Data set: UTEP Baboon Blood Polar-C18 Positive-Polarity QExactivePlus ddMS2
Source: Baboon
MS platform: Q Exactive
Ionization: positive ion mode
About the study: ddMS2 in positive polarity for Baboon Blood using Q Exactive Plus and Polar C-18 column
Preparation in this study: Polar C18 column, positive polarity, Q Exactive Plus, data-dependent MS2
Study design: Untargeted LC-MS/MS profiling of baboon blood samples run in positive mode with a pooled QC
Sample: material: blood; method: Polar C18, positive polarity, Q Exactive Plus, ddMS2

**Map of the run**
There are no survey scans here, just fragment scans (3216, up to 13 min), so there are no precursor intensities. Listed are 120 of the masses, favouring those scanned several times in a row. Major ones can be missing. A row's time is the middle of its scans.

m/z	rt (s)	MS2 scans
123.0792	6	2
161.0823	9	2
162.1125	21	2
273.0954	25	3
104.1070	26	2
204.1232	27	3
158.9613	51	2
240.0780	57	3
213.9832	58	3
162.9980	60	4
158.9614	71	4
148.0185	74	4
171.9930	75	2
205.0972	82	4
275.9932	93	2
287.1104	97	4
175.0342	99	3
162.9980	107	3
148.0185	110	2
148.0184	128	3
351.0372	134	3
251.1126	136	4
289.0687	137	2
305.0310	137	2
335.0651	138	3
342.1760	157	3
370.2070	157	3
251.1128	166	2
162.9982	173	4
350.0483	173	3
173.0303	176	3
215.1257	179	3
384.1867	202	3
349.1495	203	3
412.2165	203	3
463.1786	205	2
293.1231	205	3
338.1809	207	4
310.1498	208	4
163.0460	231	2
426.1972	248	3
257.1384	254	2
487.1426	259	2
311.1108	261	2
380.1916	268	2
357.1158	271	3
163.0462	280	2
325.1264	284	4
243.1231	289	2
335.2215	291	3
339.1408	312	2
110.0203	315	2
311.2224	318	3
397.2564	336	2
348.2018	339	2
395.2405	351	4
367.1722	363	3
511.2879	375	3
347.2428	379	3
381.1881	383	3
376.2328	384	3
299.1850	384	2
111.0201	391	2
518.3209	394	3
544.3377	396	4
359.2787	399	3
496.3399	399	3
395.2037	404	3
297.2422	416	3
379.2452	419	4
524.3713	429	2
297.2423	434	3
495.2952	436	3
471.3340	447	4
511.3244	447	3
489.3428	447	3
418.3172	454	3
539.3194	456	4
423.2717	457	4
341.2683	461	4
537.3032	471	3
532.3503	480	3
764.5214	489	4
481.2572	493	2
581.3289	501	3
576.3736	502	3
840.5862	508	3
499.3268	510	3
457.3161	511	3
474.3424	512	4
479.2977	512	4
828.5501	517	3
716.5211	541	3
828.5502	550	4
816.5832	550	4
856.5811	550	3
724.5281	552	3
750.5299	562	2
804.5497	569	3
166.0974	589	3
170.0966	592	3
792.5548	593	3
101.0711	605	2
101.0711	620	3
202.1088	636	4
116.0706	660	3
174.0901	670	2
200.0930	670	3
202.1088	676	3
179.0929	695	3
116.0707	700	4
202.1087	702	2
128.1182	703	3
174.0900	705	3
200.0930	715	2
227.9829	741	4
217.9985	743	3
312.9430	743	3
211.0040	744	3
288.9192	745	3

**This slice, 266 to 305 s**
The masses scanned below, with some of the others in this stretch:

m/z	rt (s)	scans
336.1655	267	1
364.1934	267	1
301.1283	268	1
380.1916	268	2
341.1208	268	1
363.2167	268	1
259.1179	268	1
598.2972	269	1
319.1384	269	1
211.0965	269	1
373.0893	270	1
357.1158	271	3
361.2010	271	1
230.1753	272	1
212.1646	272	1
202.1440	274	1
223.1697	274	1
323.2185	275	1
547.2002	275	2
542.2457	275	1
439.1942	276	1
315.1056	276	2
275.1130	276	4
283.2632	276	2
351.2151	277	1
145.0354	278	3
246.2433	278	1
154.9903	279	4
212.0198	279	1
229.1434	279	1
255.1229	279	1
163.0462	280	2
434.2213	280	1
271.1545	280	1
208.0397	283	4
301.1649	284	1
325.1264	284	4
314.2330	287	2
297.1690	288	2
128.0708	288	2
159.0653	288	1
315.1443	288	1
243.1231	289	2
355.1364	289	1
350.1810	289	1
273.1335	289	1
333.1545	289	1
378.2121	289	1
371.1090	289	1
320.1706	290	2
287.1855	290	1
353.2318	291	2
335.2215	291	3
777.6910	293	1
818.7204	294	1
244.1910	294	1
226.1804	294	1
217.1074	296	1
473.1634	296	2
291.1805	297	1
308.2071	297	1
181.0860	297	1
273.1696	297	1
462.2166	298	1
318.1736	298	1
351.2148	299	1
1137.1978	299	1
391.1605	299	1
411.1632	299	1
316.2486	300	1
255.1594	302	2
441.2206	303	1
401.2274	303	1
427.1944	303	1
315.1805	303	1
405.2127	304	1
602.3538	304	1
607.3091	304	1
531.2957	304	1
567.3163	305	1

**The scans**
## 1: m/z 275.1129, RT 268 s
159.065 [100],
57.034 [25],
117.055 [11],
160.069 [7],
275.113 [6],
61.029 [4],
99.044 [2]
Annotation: Tentative composition C12H19O7+. Possibly formed in the source.
Peak assignments: 57.034 C3H5O+; 117.055 C5H9O3+; 159.065 C7H11O4+; 275.113 C12H19O7+ precursor

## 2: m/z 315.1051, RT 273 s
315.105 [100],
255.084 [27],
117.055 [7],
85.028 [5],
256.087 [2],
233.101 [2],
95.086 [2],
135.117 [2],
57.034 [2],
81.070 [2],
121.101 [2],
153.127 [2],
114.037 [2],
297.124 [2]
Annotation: C12H20NaO8+; most likely C12H20O8 as [M+Na]+. No structure assigned.
Ranked candidates for C12H20O8 [M+Na]+: 0.10 [3-(2,3-diacetyloxypropoxy)-2-hydroxypropyl] acetate, CC(=O)OCC(O)COCC(COC(C)=O)OC(C)=O; 0.06 CC(=O)OCC(COCC(CO)OC(C)=O)OC(C)=O; 0.05 [2-(2,3-diacetyloxypropoxy)-3-hydroxypropyl] acetate, CC(=O)OCC(CO)OCC(COC(C)=O)OC(C)=O; 0.79 not listed
Peak assignments: 57.034 C3H5O+; 81.070 C6H9+; 85.028 C4H5O2+; 95.086 C7H11+; 117.055 C5H9O3+; 121.101 C9H13+; 135.117 C10H15+; 153.127 C10H17O+; 233.101 C10H17O6+ loss of C2H3NaO2; 255.084 C10H16NaO6+ loss of C2H4O2; 315.105 C12H20NaO8+ precursor

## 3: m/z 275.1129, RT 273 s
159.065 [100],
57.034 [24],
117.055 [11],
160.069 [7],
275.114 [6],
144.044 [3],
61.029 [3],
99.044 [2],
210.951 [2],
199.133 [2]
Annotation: The ion is C12H19O7+. Another ion of the same compound would help confirm this.
Peak assignments: 57.034 C3H5O+; 117.055 C5H9O3+; 159.065 C7H11O4+; 275.114 C12H19O7+ precursor

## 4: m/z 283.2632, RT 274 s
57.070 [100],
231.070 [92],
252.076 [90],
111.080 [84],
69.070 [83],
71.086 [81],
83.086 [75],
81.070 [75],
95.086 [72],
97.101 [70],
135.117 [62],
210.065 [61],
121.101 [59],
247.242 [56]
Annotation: The ion is C18H35O2+.
Peak assignments: 57.070 C4H9+; 69.070 C5H9+; 71.086 C5H11+; 81.070 C6H9+; 83.086 C6H11+; 95.086 C7H11+; 97.101 C7H13+; 111.080 C7H11O+; 121.101 C9H13+; 135.117 C10H15+; 247.242 C18H31+ loss of 2 H2O

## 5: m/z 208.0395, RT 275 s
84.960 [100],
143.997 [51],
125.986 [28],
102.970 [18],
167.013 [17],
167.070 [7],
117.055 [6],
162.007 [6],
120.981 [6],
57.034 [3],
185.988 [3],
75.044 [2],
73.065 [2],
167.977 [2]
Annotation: Likely calcium adduct ion: CaC7H10N3O2+.

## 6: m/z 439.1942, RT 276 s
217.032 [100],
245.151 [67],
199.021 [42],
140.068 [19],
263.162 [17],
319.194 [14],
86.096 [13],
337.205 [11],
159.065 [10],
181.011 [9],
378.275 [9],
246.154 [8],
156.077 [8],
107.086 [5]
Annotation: Precursor loses C6H8O6 to 263.162. Fragments with one fitting formula: 156.077 C6H10N3O2+, 107.086 C8H11+, 86.096 C5H12N+.

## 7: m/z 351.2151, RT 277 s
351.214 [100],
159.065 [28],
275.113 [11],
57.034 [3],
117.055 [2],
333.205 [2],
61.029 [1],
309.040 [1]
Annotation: Fragments with one fitting formula: 159.065 C7H11O4+, 117.055 C5H9O3+, 57.034 C3H5O+.

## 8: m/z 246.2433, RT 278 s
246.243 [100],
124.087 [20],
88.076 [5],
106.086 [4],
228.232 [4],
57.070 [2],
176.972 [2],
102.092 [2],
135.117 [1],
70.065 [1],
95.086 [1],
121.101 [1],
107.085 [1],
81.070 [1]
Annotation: The ion is C14H32NO2+.

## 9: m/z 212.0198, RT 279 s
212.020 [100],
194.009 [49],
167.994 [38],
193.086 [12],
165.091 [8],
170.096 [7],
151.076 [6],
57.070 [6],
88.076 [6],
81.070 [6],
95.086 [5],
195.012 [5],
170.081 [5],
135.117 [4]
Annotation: [M+H]+ of C9H9NOS2; best candidate, uncertain: 2-(1,3-benzothiazol-2-ylsulfanyl)ethanol, OCCSc1nc2ccccc2s1.
Ranked candidates for C9H9NOS2 [M+H]+: 0.68 2-(1,3-benzothiazol-2-ylsulfanyl)ethanol, OCCSc1nc2ccccc2s1; 0.32 not listed
Peak assignments: 81.070 C6H9+; 167.994 C7H6NS2+ loss of C2H4O; 194.009 C9H8NS2+ loss of H2O; 212.020 C9H10NOS2+ precursor

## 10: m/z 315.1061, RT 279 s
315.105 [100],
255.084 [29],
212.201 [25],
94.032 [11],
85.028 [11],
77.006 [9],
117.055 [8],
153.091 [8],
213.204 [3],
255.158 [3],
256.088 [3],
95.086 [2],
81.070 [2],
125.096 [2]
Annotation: Tentative composition C12H20NaO8+.
Peak assignments: 81.070 C6H9+; 85.028 C4H5O2+; 95.086 C7H11+; 117.055 C5H9O3+; 125.096 C8H13O+; 153.091 C9H13O2+; 255.084 C10H16NaO6+ loss of C2H4O2; 315.105 C12H20NaO8+ precursor

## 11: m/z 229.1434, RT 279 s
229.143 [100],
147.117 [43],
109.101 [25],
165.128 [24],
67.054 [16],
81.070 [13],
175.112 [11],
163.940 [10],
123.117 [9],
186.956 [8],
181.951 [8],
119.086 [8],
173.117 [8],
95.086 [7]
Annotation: A weak lead: FA 12:2;O2, C12H20O4, [M+H]+.
Peak assignments: 67.054 C5H7+; 81.070 C6H9+; 95.086 C7H11+; 109.101 C8H13+; 119.086 C9H11+; 123.117 C9H15+; 147.117 C11H15+; 165.128 C11H17O+ loss of CH2O2 + H2O; 173.117 C9H17O3+ loss of C3H4O; 175.112 C12H15O+ loss of 3 H2O; 229.143 C12H21O4+ precursor

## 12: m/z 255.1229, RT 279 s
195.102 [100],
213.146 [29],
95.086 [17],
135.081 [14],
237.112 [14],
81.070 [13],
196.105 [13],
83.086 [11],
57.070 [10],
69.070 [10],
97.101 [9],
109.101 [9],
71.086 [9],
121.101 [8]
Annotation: C13H19O5+; most likely C13H18O5 as [M+H]+. No structure assigned.
Ranked candidates for C13H18O5 [M+H]+: 0.08 3,4-dimethyl-5-carboxyethyl-2-furanbutanoic acid, Cc1c(CCCC(=O)O)oc(CCC(=O)O)c1C; 0.04 4-methyl-5-carboxyethyl-2-furanpentanoic acid, Cc1cc(CCCCC(=O)O)oc1CCC(=O)O; 0.88 not listed
Peak assignments: 57.070 C4H9+; 69.070 C5H9+; 71.086 C5H11+; 81.070 C6H9+; 83.086 C6H11+; 95.086 C7H11+; 97.101 C7H13+; 109.101 C8H13+; 121.101 C9H13+; 135.081 C9H11O+; 195.102 C11H15O3+ loss of C2H4O2; 237.112 C13H17O4+ loss of H2O

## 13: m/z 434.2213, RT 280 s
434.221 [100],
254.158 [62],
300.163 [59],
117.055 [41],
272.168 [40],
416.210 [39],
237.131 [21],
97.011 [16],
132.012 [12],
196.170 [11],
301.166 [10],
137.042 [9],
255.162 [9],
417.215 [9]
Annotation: Precursor loses H2O to 416.210, C6H10O5 to 272.168, C6H12O6 to 254.158. Fragments with one fitting formula: 117.055 C5H9O3+. Formula candidates: C20H36NO7S+, score 0.48.

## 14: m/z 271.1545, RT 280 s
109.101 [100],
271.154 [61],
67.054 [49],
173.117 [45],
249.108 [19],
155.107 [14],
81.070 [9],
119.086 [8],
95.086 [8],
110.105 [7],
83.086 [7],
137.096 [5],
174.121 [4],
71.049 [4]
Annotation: C14H23O5+; most likely C14H22O5 as [M+H]+. No structure assigned. Likely class: Fatty Acyls.
Peak assignments: 67.054 C5H7+; 71.049 C4H7O+; 81.070 C6H9+; 83.086 C6H11+; 95.086 C7H11+; 109.101 C8H13+; 119.086 C9H11+; 137.096 C9H13O+; 155.107 C9H15O2+; 173.117 C9H17O3+ loss of C5H6O2; 271.154 C14H23O5+ precursor

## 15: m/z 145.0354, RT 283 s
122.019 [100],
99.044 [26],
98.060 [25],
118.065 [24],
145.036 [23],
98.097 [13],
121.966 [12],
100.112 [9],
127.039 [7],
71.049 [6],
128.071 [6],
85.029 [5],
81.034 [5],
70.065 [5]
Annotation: Fragments with one fitting formula: 99.044 C5H7O2+, 85.029 C4H5O2+, 71.049 C4H7O+.

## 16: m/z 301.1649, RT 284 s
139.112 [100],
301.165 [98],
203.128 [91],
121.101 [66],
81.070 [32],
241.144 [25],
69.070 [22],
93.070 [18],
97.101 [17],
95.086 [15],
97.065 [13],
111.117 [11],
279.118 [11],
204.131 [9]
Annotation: Precursor loses C2H4O2 to 241.144, C6H10O5 to 139.112, C6H12O6 to 121.101. Formula candidates: C15H25O6+, score 0.69. If C15H25O6+: peaks explained: 241.144 C13H21O4+, 203.128 C10H19O4+, 139.112 C9H15O+, 121.101 C9H13+, 111.117 C8H15+, 97.101 C7H13+, 97.065 C6H9O+, 95.086 C7H11+, 93.070 C7H9+, 81.070 C6H9+, 69.070 C5H9+.

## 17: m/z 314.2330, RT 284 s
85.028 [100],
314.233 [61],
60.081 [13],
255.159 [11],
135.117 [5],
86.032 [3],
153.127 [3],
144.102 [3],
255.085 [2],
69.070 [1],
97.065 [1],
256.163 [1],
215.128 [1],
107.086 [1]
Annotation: CAR 10:1, C17H32NO4, [M]+ (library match).
Peak assignments: 60.081 C3H10N+; 85.028 C4H5O2+; 135.117 C10H15+; 153.127 C10H17O+; 255.159 C14H23O4+ loss of C3H9N; 314.233 C17H32NO4+ precursor

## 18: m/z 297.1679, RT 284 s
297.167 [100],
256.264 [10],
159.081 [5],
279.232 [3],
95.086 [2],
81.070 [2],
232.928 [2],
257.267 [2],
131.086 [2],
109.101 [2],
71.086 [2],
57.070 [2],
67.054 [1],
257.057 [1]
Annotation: Fragments with one fitting formula: 131.086 C10H11+, 109.101 C8H13+, 95.086 C7H11+, 81.070 C6H9+, 71.086 C5H11+, 67.054 C5H7+, 57.070 C4H9+.

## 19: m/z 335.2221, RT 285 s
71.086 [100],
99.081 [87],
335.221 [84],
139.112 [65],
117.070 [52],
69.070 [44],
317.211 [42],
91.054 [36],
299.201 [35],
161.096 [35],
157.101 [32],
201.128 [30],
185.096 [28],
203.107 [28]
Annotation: The ion is C20H31O4+.
Peak assignments: 69.070 C5H9+; 71.086 C5H11+; 91.054 C7H7+; 99.081 C6H11O+; 117.070 C9H9+; 139.112 C9H15O+; 157.101 C12H13+; 161.096 C11H13O+; 201.128 C14H17O+; 203.107 C13H15O2+; 299.201 C20H27O2+ loss of 2 H2O; 317.211 C20H29O3+ loss of H2O; 335.221 C20H31O4+ precursor

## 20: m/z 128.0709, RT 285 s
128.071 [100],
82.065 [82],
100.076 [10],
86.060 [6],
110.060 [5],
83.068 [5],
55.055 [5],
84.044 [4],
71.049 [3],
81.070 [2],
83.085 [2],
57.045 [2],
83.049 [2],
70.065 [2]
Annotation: The ion is C6H10NO2+.
Peak assignments: 55.055 C4H7+ loss of C2H3NO2; 82.065 C5H8N+ loss of CH2O2; 84.044 C4H6NO+ loss of C2H4O; 86.060 C4H8NO+ loss of C2H2O; 100.076 C5H10NO+ loss of CO; 110.060 C6H8NO+ loss of H2O; 128.071 C6H10NO2+ precursor

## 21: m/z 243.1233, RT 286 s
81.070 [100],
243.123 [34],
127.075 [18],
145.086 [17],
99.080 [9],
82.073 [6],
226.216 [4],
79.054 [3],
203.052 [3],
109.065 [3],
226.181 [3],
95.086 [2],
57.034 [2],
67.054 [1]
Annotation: The ion is C12H19O5+.
Peak assignments: 81.070 C6H9+; 99.080 C6H11O+; 127.075 C7H11O2+; 145.086 C7H13O3+ loss of C5H6O2; 243.123 C12H19O5+ precursor

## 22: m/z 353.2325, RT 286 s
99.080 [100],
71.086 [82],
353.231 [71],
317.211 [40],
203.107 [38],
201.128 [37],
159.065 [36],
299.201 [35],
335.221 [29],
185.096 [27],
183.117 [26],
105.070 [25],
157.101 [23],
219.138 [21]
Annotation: The ion is C20H33O5+.
Peak assignments: 71.086 C5H11+; 99.080 C6H11O+; 105.070 C8H9+; 157.101 C12H13+; 159.065 C7H11O4+; 183.117 C14H15+; 185.096 C13H13O+; 219.138 C14H19O2+; 299.201 C20H27O2+ loss of 3 H2O; 317.211 C20H29O3+ loss of 2 H2O; 335.221 C20H31O4+ loss of H2O; 353.231 C20H33O5+ precursor

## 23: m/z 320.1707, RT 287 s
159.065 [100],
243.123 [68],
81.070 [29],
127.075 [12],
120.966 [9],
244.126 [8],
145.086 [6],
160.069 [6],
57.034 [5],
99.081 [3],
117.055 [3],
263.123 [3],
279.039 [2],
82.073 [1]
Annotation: C14H26NO7+; most likely C14H22O7 as [M+NH4]+. No structure assigned.
Peak assignments: 57.034 C3H5O+; 81.070 C6H9+; 127.075 C7H11O2+; 145.086 C7H13O3+; 159.065 C7H11O4+; 243.123 C12H19O5+ loss of C2H7NO2

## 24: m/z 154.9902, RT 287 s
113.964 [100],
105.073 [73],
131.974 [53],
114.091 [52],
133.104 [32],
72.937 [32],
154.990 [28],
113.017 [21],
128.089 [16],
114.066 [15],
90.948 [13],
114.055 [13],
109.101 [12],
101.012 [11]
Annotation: Likely iron adduct ion: FeC4H7N2O+. A better scan would help confirm this.

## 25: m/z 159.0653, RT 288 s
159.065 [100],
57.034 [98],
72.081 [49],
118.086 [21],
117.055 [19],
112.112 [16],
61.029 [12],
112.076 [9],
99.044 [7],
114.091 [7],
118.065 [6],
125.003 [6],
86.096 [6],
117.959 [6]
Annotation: The ion is C7H11O4+. Possibly formed in the source.
Peak assignments: 57.034 C3H5O+; 61.029 C2H5O2+ loss of C5H6O2; 99.044 C5H7O2+ loss of C2H4O2; 117.055 C5H9O3+ loss of C2H2O; 159.065 C7H11O4+ precursor

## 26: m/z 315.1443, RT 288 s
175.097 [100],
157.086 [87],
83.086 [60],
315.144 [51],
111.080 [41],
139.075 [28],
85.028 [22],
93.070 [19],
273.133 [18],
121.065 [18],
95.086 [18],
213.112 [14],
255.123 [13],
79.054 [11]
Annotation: Tentative composition C15H23O7+.
Peak assignments: 79.054 C6H7+; 83.086 C6H11+; 85.028 C4H5O2+; 93.070 C7H9+; 95.086 C7H11+; 111.080 C7H11O+; 121.065 C8H9O+; 139.075 C8H11O2+; 157.086 C8H13O3+; 175.097 C8H15O4+; 213.112 C11H17O4+; 255.123 C13H19O5+ loss of C2H4O2; 273.133 C13H21O6+ loss of C2H2O; 315.144 C15H23O7+ precursor

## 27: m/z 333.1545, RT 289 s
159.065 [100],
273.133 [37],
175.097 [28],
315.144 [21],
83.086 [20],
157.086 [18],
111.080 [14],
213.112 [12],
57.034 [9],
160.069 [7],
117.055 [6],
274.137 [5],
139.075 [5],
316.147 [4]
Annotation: The ion is C15H25O8+.
Peak assignments: 57.034 C3H5O+; 83.086 C6H11+; 111.080 C7H11O+; 117.055 C5H9O3+; 139.075 C8H11O2+; 157.086 C8H13O3+; 159.065 C7H11O4+; 175.097 C8H15O4+; 213.112 C11H17O4+; 273.133 C13H21O6+ loss of C2H4O2; 315.144 C15H23O7+ loss of H2O

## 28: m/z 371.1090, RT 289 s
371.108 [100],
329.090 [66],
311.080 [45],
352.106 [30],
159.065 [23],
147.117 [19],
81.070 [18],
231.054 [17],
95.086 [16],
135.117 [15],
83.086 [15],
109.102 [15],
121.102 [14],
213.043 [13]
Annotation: Fragments with one fitting formula: 159.065 C7H11O4+, 147.117 C11H15+, 135.117 C10H15+, 121.102 C9H13+, 109.102 C8H13+, 95.086 C7H11+, 83.086 C6H11+, 81.070 C6H9+.

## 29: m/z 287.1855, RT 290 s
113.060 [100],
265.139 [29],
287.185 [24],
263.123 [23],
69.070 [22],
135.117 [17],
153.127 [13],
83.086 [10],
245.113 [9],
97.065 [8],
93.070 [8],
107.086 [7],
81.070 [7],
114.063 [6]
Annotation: Tentative composition C15H27O5+. Another ion of the same compound would help confirm this.
Peak assignments: 69.070 C5H9+; 81.070 C6H9+; 83.086 C6H11+; 93.070 C7H9+; 97.065 C6H9O+; 107.086 C8H11+; 113.060 C6H9O2+; 135.117 C10H15+; 153.127 C10H17O+; 287.185 C15H27O5+ precursor

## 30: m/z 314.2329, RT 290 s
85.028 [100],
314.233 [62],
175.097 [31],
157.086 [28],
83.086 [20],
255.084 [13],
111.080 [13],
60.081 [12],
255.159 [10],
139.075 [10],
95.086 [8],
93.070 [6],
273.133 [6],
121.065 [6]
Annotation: [M+H]+ of CAR 10:1, C17H31NO4 (rule-based lipid annotation).
Peak assignments: 60.081 C3H10N+; 83.086 C6H11+; 85.028 C4H5O2+; 93.070 C7H9+; 95.086 C7H11+; 111.080 C7H11O+; 121.065 C8H9O+; 139.075 C8H11O2+; 157.086 C8H13O3+; 175.097 C8H15O4+; 255.159 C14H23O4+ loss of C3H9N; 314.233 C17H32NO4+ precursor

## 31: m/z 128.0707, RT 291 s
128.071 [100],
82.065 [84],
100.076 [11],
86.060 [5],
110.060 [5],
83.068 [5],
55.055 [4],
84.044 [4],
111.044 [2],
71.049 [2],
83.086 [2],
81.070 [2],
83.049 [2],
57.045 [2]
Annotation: The ion is C6H10NO2+. Likely class: Carboxylic acids and derivatives.
Peak assignments: 55.055 C4H7+ loss of C2H3NO2; 82.065 C5H8N+ loss of CH2O2; 84.044 C4H6NO+ loss of C2H4O; 86.060 C4H8NO+ loss of C2H2O; 100.076 C5H10NO+ loss of CO; 110.060 C6H8NO+ loss of H2O; 128.071 C6H10NO2+ precursor

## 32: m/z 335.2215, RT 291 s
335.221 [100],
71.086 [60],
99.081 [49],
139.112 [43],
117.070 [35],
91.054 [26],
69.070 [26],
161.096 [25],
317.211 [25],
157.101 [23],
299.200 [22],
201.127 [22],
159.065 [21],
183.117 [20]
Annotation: The ion is C20H31O4+.
Peak assignments: 69.070 C5H9+; 71.086 C5H11+; 91.054 C7H7+; 99.081 C6H11O+; 117.070 C9H9+; 139.112 C9H15O+; 157.101 C12H13+; 159.065 C7H11O4+; 161.096 C11H13O+; 183.117 C14H15+; 201.127 C14H17O+; 299.200 C20H27O2+ loss of 2 H2O; 317.211 C20H29O3+ loss of H2O; 335.221 C20H31O4+ precursor

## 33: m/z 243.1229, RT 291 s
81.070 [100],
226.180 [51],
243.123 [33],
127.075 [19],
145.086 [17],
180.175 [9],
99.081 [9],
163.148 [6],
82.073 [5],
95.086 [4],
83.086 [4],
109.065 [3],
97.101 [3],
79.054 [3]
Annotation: The ion is C12H19O5+.
Peak assignments: 81.070 C6H9+; 95.086 C7H11+; 99.081 C6H11O+; 127.075 C7H11O2+; 145.086 C7H13O3+ loss of C5H6O2; 243.123 C12H19O5+ precursor

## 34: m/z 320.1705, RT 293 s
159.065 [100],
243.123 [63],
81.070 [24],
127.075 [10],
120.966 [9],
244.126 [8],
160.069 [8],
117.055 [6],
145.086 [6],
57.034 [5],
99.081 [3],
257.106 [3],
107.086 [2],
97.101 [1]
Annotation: C14H26NO7+; most likely C14H22O7 as [M+NH4]+. No structure assigned.
Peak assignments: 57.034 C3H5O+; 81.070 C6H9+; 117.055 C5H9O3+; 127.075 C7H11O2+; 145.086 C7H13O3+; 159.065 C7H11O4+; 243.123 C12H19O5+ loss of C2H7NO2

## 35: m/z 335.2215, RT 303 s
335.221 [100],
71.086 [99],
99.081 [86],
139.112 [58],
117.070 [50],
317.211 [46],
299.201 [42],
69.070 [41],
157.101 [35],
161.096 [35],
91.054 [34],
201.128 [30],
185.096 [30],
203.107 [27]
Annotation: The ion is C20H31O4+.
Peak assignments: 69.070 C5H9+; 71.086 C5H11+; 91.054 C7H7+; 99.081 C6H11O+; 117.070 C9H9+; 139.112 C9H15O+; 157.101 C12H13+; 161.096 C11H13O+; 201.128 C14H17O+; 203.107 C13H15O2+; 299.201 C20H27O2+ loss of 2 H2O; 317.211 C20H29O3+ loss of H2O; 335.221 C20H31O4+ precursor

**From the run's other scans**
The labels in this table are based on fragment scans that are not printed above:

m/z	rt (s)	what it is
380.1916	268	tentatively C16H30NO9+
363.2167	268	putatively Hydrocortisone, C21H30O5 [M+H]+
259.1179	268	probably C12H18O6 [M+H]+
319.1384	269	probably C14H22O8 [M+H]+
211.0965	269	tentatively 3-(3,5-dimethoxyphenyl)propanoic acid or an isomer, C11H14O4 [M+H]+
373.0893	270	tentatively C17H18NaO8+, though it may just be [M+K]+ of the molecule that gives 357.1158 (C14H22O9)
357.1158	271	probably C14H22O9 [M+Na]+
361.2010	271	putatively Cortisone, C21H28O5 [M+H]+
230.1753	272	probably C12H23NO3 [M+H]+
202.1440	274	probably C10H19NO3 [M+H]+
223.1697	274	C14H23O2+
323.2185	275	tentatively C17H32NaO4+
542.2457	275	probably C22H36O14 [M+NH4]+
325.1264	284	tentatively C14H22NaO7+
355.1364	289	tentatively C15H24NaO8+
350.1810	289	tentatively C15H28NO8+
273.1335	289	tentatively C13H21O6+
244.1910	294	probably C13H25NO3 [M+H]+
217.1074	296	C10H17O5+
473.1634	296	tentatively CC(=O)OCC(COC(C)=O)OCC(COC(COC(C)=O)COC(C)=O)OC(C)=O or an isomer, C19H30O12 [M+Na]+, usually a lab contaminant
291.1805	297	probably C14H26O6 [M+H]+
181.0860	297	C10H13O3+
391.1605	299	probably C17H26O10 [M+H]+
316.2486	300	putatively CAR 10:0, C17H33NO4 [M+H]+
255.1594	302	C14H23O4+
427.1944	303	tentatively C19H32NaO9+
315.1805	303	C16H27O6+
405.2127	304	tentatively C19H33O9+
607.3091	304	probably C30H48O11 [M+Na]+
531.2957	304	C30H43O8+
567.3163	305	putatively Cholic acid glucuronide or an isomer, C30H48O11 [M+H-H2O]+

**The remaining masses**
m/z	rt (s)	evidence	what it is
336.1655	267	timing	probably [M+NH4]+ of the molecule that gives 319.1384 (C14H22O8)
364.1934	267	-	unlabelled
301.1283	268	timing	probably [M+H-H2O]+ of the molecule that gives 319.1384 (C14H22O8)
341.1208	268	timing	probably [M+Na]+ of the molecule that gives 319.1384 (C14H22O8)
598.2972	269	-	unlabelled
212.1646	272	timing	probably [M+H-H2O]+ of the molecule that gives 230.1753 (C12H23NO3)
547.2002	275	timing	probably [M+Na]+ of the molecule that gives 542.2457 (C22H36O14)
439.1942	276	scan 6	unlabelled
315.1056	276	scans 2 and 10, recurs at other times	probably C12H20O8 [M+Na]+ (perhaps background, or a peak's tail)
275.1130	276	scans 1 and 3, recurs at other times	tentatively C12H19O7+ (perhaps background, or a peak's tail)
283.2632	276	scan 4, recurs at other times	C18H35O2+ (perhaps background, or a peak's tail)
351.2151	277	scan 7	unlabelled
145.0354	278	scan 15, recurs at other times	unlabelled (perhaps background, or a peak's tail)
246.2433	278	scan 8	probably C14H32NO2+
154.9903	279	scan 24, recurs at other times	probably an iron adduct ion (perhaps background, or a peak's tail)
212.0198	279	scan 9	tentatively 2-(1,3-benzothiazol-2-ylsulfanyl)ethanol, C9H9NOS2 [M+H]+, usually a lab contaminant
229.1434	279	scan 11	tentatively FA 12:2;O2, C12H20O4 [M+H]+
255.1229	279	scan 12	probably C13H18O5 [M+H]+
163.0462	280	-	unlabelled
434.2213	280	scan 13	unlabelled
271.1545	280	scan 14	probably C14H22O5 [M+H]+
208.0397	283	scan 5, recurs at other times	probably a calcium adduct ion (perhaps background, or a peak's tail)
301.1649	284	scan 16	unlabelled
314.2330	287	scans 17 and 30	putatively CAR 10:1, C17H32NO4 [M]+
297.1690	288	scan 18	unlabelled
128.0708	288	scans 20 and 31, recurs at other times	C6H10NO2+ (perhaps background, or a peak's tail)
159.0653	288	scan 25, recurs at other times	C7H11O4+ (perhaps background, or a peak's tail)
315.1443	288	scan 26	tentatively C15H23O7+
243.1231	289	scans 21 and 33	C12H19O5+
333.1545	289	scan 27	C15H25O8+
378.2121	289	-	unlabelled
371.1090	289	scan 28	unlabelled
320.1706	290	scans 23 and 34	probably C14H22O7 [M+NH4]+
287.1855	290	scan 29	tentatively C15H27O5+
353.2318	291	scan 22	C20H33O5+
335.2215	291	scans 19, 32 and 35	C20H31O4+
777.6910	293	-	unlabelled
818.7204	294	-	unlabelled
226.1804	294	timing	probably [M+H-H2O]+ of the molecule that gives 244.1910 (C13H25NO3)
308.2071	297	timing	probably [M+NH4]+ of the molecule that gives 291.1805 (C14H26O6)
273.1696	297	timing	probably [M+H-H2O]+ of the molecule that gives 291.1805 (C14H26O6)
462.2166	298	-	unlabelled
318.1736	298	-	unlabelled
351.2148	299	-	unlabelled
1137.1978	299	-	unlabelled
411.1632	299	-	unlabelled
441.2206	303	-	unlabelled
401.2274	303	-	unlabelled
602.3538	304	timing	probably [M+NH4]+ of the molecule that gives 607.3091 (C30H48O11)

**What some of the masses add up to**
- At 269 s, 4 masses probably come from one molecule, C14H22O8: 319.1384 [M+H]+, 341.1208 [M+Na]+, 336.1655 [M+NH4]+ and 301.1283 [M+H-H2O]+.
- At 272 s, 2 masses probably come from one molecule, C12H23NO3: 230.1753 [M+H]+ and 212.1646 [M+H-H2O]+.
- At 275 s, 2 masses probably come from one molecule, C22H36O14: 542.2457 [M+NH4]+ and 547.2002 [M+Na]+.
- At 294 s, 2 masses probably come from one molecule, C13H25NO3: 244.1910 [M+H]+ and 226.1804 [M+H-H2O]+.
- At 297 s, 3 masses probably come from one molecule, C14H26O6: 291.1805 [M+H]+, 308.2071 [M+NH4]+ and 273.1696 [M+H-H2O]+.
- At 304 s, 2 masses probably come from one molecule, C30H48O11: 607.3091 [M+Na]+ and 602.3538 [M+NH4]+.